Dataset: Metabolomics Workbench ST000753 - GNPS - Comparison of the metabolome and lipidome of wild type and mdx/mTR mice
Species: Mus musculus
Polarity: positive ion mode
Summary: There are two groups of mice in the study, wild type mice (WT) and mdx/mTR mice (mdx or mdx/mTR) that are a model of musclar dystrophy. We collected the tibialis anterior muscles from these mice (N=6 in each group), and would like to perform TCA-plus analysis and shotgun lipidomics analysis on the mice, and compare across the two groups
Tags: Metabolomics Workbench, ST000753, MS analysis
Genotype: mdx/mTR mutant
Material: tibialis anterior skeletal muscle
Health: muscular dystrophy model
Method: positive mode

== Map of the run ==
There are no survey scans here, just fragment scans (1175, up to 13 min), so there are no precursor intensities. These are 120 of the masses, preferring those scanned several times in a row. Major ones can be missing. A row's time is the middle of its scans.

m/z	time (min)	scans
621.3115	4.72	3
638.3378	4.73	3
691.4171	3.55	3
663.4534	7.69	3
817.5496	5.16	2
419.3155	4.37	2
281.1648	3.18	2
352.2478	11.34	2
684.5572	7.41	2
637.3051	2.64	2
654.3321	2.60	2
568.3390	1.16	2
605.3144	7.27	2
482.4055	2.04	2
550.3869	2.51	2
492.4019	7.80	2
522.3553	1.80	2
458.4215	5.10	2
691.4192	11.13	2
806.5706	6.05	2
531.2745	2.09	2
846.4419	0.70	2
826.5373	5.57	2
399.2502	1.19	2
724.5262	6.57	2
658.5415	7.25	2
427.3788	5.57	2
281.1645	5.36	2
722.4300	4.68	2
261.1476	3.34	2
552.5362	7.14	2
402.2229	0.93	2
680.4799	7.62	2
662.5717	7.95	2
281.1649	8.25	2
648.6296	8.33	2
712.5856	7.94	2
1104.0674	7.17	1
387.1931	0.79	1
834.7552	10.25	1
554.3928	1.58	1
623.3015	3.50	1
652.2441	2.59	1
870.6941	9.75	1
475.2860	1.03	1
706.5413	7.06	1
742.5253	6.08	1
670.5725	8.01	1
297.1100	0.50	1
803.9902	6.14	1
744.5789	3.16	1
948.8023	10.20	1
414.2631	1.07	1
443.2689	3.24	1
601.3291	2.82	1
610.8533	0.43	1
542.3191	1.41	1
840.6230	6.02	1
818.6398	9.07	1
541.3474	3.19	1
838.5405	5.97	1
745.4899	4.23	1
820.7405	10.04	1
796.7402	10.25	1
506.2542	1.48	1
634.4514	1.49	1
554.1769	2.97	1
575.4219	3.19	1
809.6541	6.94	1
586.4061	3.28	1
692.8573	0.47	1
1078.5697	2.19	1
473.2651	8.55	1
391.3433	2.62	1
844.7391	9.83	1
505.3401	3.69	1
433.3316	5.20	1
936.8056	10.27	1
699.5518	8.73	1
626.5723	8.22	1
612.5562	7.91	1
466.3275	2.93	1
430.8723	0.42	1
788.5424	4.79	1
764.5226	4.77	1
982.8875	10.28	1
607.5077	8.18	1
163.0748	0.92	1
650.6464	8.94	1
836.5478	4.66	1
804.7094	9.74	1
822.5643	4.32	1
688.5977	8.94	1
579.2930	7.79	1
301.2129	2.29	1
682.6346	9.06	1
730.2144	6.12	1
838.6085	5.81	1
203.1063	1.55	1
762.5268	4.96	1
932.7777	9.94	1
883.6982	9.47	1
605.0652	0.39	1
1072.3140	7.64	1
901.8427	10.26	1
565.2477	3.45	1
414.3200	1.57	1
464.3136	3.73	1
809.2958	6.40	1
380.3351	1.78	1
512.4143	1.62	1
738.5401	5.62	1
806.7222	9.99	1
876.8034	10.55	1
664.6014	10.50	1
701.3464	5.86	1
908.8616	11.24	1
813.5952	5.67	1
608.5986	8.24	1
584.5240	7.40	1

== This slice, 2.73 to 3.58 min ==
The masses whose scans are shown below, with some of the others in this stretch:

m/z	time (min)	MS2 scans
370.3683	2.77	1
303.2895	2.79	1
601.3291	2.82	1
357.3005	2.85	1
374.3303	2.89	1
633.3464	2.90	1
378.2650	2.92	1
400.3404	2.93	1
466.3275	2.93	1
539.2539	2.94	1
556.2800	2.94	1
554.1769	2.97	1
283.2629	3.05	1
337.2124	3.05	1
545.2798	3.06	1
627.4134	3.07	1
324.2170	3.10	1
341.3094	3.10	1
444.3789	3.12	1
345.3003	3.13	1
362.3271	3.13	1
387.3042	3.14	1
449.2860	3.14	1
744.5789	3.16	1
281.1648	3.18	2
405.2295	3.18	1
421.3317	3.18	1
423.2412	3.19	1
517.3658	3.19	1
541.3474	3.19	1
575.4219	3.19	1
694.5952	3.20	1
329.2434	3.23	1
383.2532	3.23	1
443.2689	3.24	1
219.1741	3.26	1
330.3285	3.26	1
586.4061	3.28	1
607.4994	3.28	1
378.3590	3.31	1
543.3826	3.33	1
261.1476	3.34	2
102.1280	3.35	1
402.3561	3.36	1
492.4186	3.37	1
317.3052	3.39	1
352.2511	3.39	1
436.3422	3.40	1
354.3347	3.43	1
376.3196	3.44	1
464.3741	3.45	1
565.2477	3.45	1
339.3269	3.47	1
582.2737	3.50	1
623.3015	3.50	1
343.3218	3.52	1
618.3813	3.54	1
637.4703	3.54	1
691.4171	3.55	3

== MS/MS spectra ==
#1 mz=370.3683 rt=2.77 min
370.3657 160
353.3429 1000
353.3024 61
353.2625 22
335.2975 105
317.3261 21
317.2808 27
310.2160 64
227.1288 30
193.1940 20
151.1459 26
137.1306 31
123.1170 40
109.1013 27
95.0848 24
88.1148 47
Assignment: Candidate ion formulas, none certain: C23H48NO2+, score 0.82. Top candidate: [M+H]+ of C23H47NO2. If C23H48NO2+: fragment formulas: 353.3429 C23H45O2+, 123.1170 C9H15+. Losses from the precursor: NH3 to 353.3429.

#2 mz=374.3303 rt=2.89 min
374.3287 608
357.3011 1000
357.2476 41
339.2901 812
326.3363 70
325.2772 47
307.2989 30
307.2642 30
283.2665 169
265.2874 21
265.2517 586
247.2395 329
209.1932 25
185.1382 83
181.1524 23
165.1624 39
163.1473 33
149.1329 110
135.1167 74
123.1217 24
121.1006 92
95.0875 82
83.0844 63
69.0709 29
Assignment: Likely the lipid MG 18:1 (C21H40O4, [M+NH4]+).
Peak formulas, by exact mass: 374.3287 = C21H44NO4+ (precursor); 357.3011 = C21H41O4+ (NH3 lost); 339.2901 = C21H39O3+ (H2O + NH3 lost); 265.2517 = C18H33O+; 149.1329 = C11H17+; 135.1167 = C10H15+; 121.1006 = C9H13+

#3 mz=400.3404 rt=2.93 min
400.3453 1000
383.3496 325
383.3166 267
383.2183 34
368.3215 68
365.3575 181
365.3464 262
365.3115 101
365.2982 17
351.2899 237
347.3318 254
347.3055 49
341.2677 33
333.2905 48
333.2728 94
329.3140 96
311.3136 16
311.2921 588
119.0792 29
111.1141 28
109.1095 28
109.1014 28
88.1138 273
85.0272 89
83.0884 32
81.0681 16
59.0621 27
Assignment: Best ion formula, uncertain: C23H46NO4+. This scan alone may not settle the call.

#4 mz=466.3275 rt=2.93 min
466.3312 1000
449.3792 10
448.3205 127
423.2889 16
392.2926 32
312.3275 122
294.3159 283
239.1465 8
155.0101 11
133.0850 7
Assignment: C23H49NO6P+; most likely C23H48NO6P as [M+H]+. No structure assigned. Likely class: Glycerophospholipids.
Peak formulas, by exact mass: 466.3312 = C23H49NO6P+ (precursor); 448.3205 = C23H47NO5P+ (H2O lost); 423.2889 = C21H44O6P+ (C2H5N lost); 392.2926 = C20H43NO4P+ (C3H6O2 lost); 312.3275 = C20H42NO+ (C3H7O5P lost); 294.3159 = C20H40N+ (C3H9O6P lost)

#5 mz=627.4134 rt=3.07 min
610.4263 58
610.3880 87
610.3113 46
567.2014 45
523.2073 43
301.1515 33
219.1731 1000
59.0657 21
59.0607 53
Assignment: Candidate ion formulas, none certain: C35H55N4O6+, score 0.08. By mass alone: 59.0607 C2H7N2+.

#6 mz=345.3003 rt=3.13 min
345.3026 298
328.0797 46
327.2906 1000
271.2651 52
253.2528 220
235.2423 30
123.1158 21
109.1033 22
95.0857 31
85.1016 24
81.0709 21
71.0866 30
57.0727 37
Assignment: The ion is C20H41O4+.
Peak formulas, by exact mass: 345.3026 = C20H41O4+ (precursor); 327.2906 = C20H39O3+ (H2O lost); 271.2651 = C17H35O2+ (C3H6O2 lost); 253.2528 = C17H33O+ (C3H8O3 lost)

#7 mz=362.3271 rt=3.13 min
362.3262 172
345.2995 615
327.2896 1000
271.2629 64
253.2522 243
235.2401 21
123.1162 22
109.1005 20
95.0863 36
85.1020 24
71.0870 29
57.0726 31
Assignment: Likely the lipid MG 17:0 (C20H40O4, [M+NH4]+).
Peak formulas, by exact mass: 362.3262 = C20H44NO4+ (precursor); 345.2995 = C20H41O4+ (NH3 lost); 327.2896 = C20H39O3+ (H2O + NH3 lost); 271.2629 = C17H35O2+ (C3H9NO2 lost); 253.2522 = C17H33O+

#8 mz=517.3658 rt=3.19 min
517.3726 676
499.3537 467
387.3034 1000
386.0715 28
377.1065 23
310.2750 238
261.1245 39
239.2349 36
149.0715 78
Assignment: Candidate ion formulas, none certain: C30H49N2O5+, score 0.67. If C30H49N2O5+: fragment formulas: 499.3537 C30H47N2O4+, 310.2750 C19H36NO2+, 149.0715 C8H9N2O+. Losses from the precursor: H2O to 499.3537.

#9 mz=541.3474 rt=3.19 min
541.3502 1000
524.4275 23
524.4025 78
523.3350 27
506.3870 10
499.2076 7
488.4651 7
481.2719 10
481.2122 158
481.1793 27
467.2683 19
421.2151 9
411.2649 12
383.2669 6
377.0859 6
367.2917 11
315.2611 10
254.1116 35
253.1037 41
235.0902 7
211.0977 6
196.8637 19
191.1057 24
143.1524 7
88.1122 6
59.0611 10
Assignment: Losses from the precursor: H2O to 523.3350. By mass alone: 59.0611 C2H7N2+.

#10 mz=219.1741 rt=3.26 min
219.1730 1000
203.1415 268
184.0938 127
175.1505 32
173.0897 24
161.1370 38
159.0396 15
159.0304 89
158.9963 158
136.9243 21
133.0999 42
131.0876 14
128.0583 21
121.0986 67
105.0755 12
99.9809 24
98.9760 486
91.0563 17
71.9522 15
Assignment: Best ion formula, uncertain: C15H23O+. This scan alone may not settle the call.

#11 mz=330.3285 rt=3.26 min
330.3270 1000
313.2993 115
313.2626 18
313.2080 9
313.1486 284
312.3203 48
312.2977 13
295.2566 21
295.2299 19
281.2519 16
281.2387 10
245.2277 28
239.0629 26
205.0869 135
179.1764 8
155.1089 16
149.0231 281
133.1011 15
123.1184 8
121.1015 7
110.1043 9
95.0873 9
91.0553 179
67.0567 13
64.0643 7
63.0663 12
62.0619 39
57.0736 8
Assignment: By mass alone: 91.0553 C7H7+.

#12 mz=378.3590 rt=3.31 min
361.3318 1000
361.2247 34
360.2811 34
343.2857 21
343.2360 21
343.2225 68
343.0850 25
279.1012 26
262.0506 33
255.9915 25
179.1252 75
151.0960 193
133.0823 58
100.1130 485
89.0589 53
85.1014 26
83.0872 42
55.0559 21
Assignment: Losses from the precursor: NH3 to 361.3318. By mass alone: 100.1130 C6H14N+, 89.0589 C4H9O2+.

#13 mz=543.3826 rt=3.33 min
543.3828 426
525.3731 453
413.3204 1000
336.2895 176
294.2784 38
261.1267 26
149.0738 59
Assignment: C29H55N2O5S+; most likely C29H54N2O5S as [M+H]+. No structure assigned.
Possible structures for C29H54N2O5S [M+H]+ (probability): CCCCCCCCC=CCCCCCCCC(=O)SCCNC(=O)CCNC(=O)C(O)C(C)(C)CO (in silico) 0.17; none of these 0.83
Peak formulas, by exact mass: 543.3828 = C29H55N2O5S+ (precursor); 525.3731 = C29H53N2O4S+ (H2O lost); 413.3204 = C23H45N2O2S+ (C6H10O3 lost); 336.2895 = C21H38NO2+; 149.0738 = C5H13N2OS+

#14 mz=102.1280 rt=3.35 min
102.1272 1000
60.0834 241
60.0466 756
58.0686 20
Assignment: Best ion formula, uncertain: C6H16N+.

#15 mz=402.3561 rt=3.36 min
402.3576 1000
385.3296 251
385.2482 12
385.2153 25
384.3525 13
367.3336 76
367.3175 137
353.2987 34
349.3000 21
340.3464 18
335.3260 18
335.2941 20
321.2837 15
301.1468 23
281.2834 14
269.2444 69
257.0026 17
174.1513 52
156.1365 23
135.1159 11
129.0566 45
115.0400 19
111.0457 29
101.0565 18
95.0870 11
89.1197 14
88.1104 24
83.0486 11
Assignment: Losses from the precursor: NH3 to 385.3296, H2O + NH3 to 367.3175. By mass alone: 115.0400 C5H7O3+.

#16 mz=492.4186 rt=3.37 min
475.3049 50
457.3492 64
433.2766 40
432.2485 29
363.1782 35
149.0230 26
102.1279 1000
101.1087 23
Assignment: Candidate ion formulas, none certain: C27H59NO4P+, score 0.10. By mass alone: 102.1279 C6H16N+.

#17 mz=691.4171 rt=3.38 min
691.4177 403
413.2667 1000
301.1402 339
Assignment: Best ion formula, uncertain: C40H60NaO8+.
Peak formulas, by exact mass: 691.4177 = C40H60NaO8+ (precursor); 301.1402 = C16H22NaO4+

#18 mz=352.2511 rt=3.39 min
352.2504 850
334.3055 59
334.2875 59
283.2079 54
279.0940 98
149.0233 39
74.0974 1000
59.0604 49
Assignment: Candidate ion formulas, none certain: C17H38NO4S+, score 0.34. By mass alone: 74.0974 C4H12N+.

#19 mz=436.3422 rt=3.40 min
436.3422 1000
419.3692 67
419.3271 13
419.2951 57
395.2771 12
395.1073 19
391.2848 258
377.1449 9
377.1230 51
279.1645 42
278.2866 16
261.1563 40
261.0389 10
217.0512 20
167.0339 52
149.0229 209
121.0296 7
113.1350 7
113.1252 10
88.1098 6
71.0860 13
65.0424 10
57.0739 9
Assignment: Best ion formula, uncertain: C26H46NO4+. This scan alone may not settle the call.
Peak formulas, by exact mass: 436.3422 = C26H46NO4+ (precursor); 391.2848 = C24H39O4+ (C2H7N lost); 167.0339 = C8H7O4+; 149.0229 = C8H5O3+; 71.0860 = C5H11+

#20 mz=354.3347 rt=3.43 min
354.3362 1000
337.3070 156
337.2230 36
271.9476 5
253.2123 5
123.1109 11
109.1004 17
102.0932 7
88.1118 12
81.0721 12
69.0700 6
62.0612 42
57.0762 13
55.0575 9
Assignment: Losses from the precursor: NH3 to 337.3070. By mass alone: 88.1118 C5H14N+, 62.0612 C2H8NO+.

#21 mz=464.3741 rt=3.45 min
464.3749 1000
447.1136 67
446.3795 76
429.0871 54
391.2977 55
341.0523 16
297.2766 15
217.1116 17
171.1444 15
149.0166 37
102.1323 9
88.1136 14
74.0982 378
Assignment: Best ion formula, uncertain: C28H50NO4+. This scan alone may not settle the call.

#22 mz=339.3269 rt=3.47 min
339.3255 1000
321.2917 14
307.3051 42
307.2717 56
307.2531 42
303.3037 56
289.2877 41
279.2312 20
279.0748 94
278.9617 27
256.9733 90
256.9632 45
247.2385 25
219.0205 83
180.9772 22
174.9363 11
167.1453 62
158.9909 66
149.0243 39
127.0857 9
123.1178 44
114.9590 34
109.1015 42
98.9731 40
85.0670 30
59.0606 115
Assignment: Best ion formula, uncertain: C22H43O2+.

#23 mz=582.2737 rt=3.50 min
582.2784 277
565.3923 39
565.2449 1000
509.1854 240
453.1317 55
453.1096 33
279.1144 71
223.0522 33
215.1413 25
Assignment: Best ion formula, uncertain: C29H46NO7P2+.
Peak formulas, by exact mass: 582.2784 = C29H46NO7P2+ (precursor); 565.2449 = C29H43O7P2+ (NH3 lost); 509.1854 = C25H35O7P2+ (C4H11N lost); 279.1144 = C15H20O3P+

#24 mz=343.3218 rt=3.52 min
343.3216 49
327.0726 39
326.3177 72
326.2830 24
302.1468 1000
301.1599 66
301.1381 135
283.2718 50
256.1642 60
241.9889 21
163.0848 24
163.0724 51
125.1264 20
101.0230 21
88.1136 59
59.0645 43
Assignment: The ion is C21H43O3+. Much of the strong signal is not assigned to this ion.

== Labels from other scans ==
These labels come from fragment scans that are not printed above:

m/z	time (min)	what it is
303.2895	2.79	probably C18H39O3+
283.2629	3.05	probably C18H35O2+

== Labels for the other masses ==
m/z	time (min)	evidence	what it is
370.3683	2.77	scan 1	unlabelled
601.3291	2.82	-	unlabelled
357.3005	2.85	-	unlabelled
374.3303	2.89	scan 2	likely MG 18:1, C21H40O4 [M+NH4]+
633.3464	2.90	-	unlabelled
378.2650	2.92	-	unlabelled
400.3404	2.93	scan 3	tentatively C23H46NO4+
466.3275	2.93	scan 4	probably C23H48NO6P [M+H]+
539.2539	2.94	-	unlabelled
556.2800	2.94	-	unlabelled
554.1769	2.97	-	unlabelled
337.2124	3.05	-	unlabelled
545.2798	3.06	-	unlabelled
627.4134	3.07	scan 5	unlabelled
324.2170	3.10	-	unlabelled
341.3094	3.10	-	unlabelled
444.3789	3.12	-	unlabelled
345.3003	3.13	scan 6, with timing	probably [M+H]+ of the molecule that gives 362.3271 (likely MG 17:0)
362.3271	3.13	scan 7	likely MG 17:0, C20H40O4 [M+NH4]+
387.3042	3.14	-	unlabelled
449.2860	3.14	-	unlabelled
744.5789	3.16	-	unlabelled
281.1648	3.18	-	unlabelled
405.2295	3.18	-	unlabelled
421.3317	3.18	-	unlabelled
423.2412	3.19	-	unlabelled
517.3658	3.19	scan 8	unlabelled
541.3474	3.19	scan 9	unlabelled
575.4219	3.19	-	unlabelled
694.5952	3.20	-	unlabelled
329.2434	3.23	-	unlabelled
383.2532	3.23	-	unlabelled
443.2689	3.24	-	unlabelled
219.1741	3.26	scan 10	tentatively C15H23O+
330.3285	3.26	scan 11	unlabelled
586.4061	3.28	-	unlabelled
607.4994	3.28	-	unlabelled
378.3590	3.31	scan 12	unlabelled
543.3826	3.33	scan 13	probably C29H54N2O5S [M+H]+
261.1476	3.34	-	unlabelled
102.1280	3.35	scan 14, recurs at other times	tentatively C6H16N+ (perhaps background, or a peak's tail)
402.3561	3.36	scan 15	unlabelled
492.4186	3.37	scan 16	unlabelled
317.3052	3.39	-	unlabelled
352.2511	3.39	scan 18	unlabelled
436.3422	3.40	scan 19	tentatively C26H46NO4+
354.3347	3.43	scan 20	unlabelled
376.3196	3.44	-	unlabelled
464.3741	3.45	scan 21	tentatively C28H50NO4+
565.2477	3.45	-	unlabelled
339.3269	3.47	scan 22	tentatively C22H43O2+
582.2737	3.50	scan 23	tentatively C29H46NO7P2+
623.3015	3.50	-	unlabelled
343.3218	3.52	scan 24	probably C21H43O3+ (the spectrum may be mixed)
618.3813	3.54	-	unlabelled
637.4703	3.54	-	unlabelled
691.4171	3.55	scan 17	tentatively C40H60NaO8+

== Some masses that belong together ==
- At 3.13 min, 2 masses probably come from one molecule, likely MG 17:0 (C20H40O4): 362.3271 [M+NH4]+ and 345.3003 [M+H]+.